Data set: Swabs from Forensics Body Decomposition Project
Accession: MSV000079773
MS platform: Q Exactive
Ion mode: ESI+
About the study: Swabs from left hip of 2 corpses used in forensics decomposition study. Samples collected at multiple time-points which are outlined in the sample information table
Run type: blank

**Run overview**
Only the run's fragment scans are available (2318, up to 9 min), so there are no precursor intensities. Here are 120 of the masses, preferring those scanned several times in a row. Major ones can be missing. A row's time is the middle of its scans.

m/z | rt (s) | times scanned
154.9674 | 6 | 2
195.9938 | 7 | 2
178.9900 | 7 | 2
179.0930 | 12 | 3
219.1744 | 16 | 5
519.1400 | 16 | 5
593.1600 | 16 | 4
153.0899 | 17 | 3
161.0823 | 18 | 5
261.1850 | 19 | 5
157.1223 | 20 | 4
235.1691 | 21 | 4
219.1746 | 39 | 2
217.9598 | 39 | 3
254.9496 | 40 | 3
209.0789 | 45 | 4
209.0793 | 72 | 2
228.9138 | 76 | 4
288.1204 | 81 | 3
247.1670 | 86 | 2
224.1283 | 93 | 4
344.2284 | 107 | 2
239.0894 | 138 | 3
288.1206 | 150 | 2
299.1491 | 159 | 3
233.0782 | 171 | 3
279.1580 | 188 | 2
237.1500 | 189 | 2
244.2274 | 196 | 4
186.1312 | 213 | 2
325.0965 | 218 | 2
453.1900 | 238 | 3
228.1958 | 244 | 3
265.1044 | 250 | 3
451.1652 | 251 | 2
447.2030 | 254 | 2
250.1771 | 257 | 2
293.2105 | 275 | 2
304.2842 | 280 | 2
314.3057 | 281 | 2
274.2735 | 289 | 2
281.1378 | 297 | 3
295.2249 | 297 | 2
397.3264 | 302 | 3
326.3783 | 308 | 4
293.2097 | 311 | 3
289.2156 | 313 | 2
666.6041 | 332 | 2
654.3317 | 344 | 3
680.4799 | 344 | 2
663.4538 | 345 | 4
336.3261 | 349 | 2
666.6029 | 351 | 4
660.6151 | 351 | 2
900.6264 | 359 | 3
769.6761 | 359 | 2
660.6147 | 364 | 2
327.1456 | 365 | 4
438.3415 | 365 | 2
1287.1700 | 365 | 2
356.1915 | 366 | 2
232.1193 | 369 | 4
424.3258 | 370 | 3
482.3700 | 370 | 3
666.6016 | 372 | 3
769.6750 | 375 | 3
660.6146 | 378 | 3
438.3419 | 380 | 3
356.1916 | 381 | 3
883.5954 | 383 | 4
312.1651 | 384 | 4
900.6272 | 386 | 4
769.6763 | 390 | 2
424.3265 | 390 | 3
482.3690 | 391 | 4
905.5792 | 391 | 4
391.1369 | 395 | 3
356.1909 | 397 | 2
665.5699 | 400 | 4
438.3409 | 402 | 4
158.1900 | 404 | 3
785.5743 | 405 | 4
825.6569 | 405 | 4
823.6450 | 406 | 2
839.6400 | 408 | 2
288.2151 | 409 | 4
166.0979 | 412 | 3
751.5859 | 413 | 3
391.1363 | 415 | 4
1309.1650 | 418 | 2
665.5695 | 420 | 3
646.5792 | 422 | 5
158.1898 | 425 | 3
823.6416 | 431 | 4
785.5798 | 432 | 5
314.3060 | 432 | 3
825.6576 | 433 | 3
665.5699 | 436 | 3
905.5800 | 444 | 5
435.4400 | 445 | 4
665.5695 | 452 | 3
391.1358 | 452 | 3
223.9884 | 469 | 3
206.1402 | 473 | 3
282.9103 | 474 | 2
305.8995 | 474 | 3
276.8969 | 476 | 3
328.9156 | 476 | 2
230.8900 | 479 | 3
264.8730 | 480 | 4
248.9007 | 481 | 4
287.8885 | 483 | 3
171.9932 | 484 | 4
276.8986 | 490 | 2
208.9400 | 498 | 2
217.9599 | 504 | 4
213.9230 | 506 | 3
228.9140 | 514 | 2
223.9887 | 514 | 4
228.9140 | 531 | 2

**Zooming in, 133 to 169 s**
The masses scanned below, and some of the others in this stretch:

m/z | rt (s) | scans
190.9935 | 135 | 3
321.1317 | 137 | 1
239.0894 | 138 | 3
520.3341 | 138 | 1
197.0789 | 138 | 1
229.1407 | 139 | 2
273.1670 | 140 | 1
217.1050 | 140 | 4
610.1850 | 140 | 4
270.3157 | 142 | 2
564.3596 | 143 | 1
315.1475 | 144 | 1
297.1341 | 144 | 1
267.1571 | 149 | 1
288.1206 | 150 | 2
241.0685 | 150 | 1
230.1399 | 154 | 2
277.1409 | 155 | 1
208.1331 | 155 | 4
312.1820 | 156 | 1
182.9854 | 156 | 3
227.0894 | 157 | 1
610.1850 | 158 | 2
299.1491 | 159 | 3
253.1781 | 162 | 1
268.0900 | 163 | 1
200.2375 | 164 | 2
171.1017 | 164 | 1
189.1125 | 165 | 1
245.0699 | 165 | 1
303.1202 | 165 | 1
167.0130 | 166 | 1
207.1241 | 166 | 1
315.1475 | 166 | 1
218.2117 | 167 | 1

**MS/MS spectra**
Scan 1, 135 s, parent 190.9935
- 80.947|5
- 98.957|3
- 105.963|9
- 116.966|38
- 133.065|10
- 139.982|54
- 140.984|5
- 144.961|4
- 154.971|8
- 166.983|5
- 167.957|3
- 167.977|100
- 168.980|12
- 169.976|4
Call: Likely inorganic or metal-containing ion. (p = 0.80)

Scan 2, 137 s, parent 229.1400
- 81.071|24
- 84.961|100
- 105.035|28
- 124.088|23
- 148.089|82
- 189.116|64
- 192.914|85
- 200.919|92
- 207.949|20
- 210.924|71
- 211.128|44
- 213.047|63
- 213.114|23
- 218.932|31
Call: Small ions: 81.071 C6H9+.

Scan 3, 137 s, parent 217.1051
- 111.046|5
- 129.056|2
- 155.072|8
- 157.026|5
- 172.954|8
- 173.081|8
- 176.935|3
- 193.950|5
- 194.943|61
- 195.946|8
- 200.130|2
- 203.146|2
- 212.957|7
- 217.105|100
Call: Likely inorganic or metal-containing ion. A better scan would help confirm this. (p = 0.78)

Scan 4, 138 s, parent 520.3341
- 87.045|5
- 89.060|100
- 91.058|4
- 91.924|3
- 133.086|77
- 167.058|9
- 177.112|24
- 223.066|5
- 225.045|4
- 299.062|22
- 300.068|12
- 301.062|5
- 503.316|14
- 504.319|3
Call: Tentatively undecaethylene glycol, OCCOCCOCCOCCOCCOCCOCCOCCOCCOCCOCCO (C22H46O12, [M+NH4]+). This ion alone may not settle the call. (p = 0.51).
Peak assignments: 87.045 = C4H7O2+; 89.060 = C4H9O2+; 133.086 = C6H13O3+; 177.112 = C8H17O4+

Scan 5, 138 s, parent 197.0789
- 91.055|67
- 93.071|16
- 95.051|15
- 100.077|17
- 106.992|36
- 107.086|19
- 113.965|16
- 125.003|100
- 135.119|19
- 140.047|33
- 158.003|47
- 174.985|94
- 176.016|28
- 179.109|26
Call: Tentative composition C8H14NaO4+. The call may need more than this one scan. Much of the strong signal is not assigned to this ion.

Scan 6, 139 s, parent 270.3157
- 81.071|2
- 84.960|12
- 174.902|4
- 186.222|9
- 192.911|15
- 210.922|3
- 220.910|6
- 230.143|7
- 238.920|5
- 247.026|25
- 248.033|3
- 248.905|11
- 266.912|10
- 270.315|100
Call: Tentative composition C18H40N+. A better scan would help confirm this.

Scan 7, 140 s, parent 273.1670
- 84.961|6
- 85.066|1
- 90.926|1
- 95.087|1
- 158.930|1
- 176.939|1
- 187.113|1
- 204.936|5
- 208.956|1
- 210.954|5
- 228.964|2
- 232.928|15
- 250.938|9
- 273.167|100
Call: Likely inorganic or metal-containing ion. (p = 0.80)

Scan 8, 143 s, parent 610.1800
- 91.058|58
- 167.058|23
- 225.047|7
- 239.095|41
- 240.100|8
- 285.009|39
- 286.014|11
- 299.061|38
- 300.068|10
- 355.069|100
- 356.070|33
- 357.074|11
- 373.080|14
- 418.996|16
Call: Likely siloxane background ion. (p = 0.95)

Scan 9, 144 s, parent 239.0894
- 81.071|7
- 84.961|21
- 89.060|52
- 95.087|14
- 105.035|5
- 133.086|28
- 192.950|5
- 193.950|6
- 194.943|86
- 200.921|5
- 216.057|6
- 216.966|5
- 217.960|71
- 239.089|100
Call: Tentative composition C10H16NaO5+. This ion alone may not settle the call.

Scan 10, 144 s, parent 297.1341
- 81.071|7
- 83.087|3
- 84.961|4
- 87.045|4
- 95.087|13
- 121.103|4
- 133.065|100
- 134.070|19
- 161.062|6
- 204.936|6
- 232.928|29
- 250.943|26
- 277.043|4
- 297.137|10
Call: Likely formula C15H20O6 ([M+H]+, ion C15H21O6+). (p = 0.83).
Peak assignments: 81.071 = C6H9+; 133.065 = C9H9O+; 297.137 = C15H21O6+ precursor

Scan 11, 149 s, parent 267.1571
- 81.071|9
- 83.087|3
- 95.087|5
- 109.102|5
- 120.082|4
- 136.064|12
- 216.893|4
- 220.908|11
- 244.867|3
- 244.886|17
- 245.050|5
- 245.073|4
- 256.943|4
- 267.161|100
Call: Small ions: 109.102 C8H13+, 95.087 C7H11+, 83.087 C6H11+, 81.071 C6H9+.

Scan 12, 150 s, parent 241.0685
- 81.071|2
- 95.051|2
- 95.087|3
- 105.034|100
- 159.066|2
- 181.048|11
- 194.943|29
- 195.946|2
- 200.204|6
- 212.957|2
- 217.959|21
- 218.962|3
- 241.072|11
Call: [M+Na]+ of C9H14O6, probably triacetin, CC(=O)OCC(COC(C)=O)OC(C)=O. (p = 0.71).
Chance of each structure for C9H14O6 [M+Na]+: triacetin, CC(=O)OCC(COC(C)=O)OC(C)=O 0.71; 1,1-diacetyloxypropan-2-yl acetate, CC(=O)OC(C)C(OC(C)=O)OC(C)=O 0.05; other 0.24
Peak assignments: 105.034 = C7H5O+; 181.048 = C7H10NaO4+ (C2H4O2 lost)

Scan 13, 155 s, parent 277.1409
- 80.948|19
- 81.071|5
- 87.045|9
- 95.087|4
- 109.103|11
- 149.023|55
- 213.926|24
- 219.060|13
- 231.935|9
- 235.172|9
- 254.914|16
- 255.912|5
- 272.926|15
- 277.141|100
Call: Tentative composition C14H22NaO4+. The call may need more than this one scan.

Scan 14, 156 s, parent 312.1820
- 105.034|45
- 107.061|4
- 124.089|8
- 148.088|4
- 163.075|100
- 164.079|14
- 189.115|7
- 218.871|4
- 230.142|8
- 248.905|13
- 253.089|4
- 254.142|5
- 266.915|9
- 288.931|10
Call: Not annotated.

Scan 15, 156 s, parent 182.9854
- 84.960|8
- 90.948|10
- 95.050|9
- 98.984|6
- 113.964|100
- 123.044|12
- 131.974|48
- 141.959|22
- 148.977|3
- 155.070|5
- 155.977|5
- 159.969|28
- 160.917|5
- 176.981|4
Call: Likely inorganic or metal-containing ion. (p = 0.80)

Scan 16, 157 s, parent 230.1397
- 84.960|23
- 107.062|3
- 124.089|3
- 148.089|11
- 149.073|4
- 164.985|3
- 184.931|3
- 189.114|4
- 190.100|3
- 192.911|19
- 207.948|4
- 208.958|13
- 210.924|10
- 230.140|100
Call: Tentative composition C12H16N5+. The call may need more than this one scan.

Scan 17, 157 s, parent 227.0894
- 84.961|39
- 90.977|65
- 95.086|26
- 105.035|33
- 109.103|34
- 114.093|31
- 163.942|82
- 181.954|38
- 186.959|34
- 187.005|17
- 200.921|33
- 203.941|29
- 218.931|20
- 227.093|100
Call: Small ions: 95.086 C7H11+.

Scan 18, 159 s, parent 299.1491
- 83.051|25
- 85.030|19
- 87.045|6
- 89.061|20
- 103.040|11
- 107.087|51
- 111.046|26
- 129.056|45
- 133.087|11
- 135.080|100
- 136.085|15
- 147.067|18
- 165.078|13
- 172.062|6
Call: Tentative composition C15H23O6+. The call may need more than this one scan.

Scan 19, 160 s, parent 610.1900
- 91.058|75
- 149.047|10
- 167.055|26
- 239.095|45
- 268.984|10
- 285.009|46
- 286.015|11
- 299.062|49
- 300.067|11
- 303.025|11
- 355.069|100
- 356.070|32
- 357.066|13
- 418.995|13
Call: Likely siloxane background ion. (p = 0.95)

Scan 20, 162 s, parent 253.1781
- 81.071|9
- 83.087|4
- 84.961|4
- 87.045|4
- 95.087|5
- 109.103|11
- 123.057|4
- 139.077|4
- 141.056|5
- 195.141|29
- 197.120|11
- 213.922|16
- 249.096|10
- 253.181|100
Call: Tentative composition C15H25O3+. The call may need more than this one scan.

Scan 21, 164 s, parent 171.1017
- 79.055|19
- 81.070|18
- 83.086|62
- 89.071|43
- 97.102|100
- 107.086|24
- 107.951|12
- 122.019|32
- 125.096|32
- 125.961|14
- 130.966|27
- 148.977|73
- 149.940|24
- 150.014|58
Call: Likely formula C9H14O3 ([M+H]+, ion C9H15O3+).

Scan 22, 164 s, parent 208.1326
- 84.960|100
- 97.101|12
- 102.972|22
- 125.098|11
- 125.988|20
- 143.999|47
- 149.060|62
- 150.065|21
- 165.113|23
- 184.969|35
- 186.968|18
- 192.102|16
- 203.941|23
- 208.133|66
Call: Tentative composition C12H18NO2+. Much of the strong signal is not assigned to this ion.

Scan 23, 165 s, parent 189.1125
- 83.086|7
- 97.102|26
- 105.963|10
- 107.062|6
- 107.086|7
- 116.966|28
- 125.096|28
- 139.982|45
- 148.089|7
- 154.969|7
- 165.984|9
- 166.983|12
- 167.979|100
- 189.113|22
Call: Tentative composition C9H17O4+. Much of the strong signal is not assigned to this ion.

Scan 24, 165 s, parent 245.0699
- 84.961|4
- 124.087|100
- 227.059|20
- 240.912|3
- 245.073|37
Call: Neutral losses: H2O to 227.059. Small ions: 124.087 C6H10N3+. Candidate ion formulas, none certain: C8H13N4O3S+ 0.30.

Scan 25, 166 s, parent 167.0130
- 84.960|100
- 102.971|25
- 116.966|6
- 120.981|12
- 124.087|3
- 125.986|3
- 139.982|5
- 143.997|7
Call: Likely inorganic or metal-containing ion. (p = 0.80)

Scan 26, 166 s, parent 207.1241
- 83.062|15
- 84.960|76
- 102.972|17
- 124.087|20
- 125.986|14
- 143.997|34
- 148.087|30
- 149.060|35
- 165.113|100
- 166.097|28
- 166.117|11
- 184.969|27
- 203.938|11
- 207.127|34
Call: Tentative composition C10H15N4O+. The call may need more than this one scan.

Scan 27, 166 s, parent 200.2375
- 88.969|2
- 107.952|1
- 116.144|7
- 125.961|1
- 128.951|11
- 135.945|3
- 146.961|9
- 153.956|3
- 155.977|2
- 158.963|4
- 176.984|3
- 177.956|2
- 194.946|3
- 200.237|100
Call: Likely inorganic or metal-containing ion. (p = 0.80)

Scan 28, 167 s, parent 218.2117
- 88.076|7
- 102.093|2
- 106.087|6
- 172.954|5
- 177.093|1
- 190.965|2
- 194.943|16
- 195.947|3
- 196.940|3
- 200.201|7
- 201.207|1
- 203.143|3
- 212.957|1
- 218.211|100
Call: The ion is C12H28NO2+.

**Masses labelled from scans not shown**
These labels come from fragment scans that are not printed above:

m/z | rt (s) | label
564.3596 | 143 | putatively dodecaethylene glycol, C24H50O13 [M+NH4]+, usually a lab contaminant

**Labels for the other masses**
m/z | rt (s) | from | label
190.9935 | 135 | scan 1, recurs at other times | probably an inorganic or metal-containing ion (perhaps background, or a peak's tail)
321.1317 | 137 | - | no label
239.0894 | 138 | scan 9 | tentatively C10H16NaO5+
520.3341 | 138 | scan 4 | tentatively undecaethylene glycol, C22H46O12 [M+NH4]+, usually a lab contaminant
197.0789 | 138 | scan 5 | tentatively C8H14NaO4+ (the spectrum may be mixed)
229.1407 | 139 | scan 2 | no label
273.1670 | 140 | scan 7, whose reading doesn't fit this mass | no label
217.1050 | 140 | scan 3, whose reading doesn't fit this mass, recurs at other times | no label (perhaps background, or a peak's tail)
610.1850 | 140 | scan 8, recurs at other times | probably a siloxane background ion (perhaps background, or a peak's tail)
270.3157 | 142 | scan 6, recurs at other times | tentatively C18H40N+ (perhaps background, or a peak's tail)
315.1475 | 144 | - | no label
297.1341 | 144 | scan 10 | probably C15H20O6 [M+H]+
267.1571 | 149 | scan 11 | no label
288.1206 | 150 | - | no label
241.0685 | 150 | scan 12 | likely triacetin, C9H14O6 [M+Na]+
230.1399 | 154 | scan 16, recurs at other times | tentatively C12H16N5+ (perhaps background, or a peak's tail)
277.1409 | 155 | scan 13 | tentatively C14H22NaO4+
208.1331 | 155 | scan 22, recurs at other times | tentatively C12H18NO2+ (the spectrum may be mixed) (perhaps background, or a peak's tail)
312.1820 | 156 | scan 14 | no label
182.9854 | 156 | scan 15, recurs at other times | probably an inorganic or metal-containing ion (perhaps background, or a peak's tail)
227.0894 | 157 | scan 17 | no label
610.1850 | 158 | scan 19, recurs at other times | probably a siloxane background ion (perhaps background, or a peak's tail)
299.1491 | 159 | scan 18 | tentatively C15H23O6+
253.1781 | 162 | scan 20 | tentatively C15H25O3+
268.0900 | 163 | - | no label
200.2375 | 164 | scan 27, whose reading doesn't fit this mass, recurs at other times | no label (perhaps background, or a peak's tail)
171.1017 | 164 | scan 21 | probably C9H14O3 [M+H]+
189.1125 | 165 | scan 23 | tentatively C9H17O4+ (the spectrum may be mixed)
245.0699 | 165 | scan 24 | no label
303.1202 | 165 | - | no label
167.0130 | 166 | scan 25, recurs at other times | probably an inorganic or metal-containing ion (perhaps background, or a peak's tail)
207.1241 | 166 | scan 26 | tentatively C10H15N4O+
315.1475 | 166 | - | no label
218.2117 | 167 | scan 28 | probably C12H28NO2+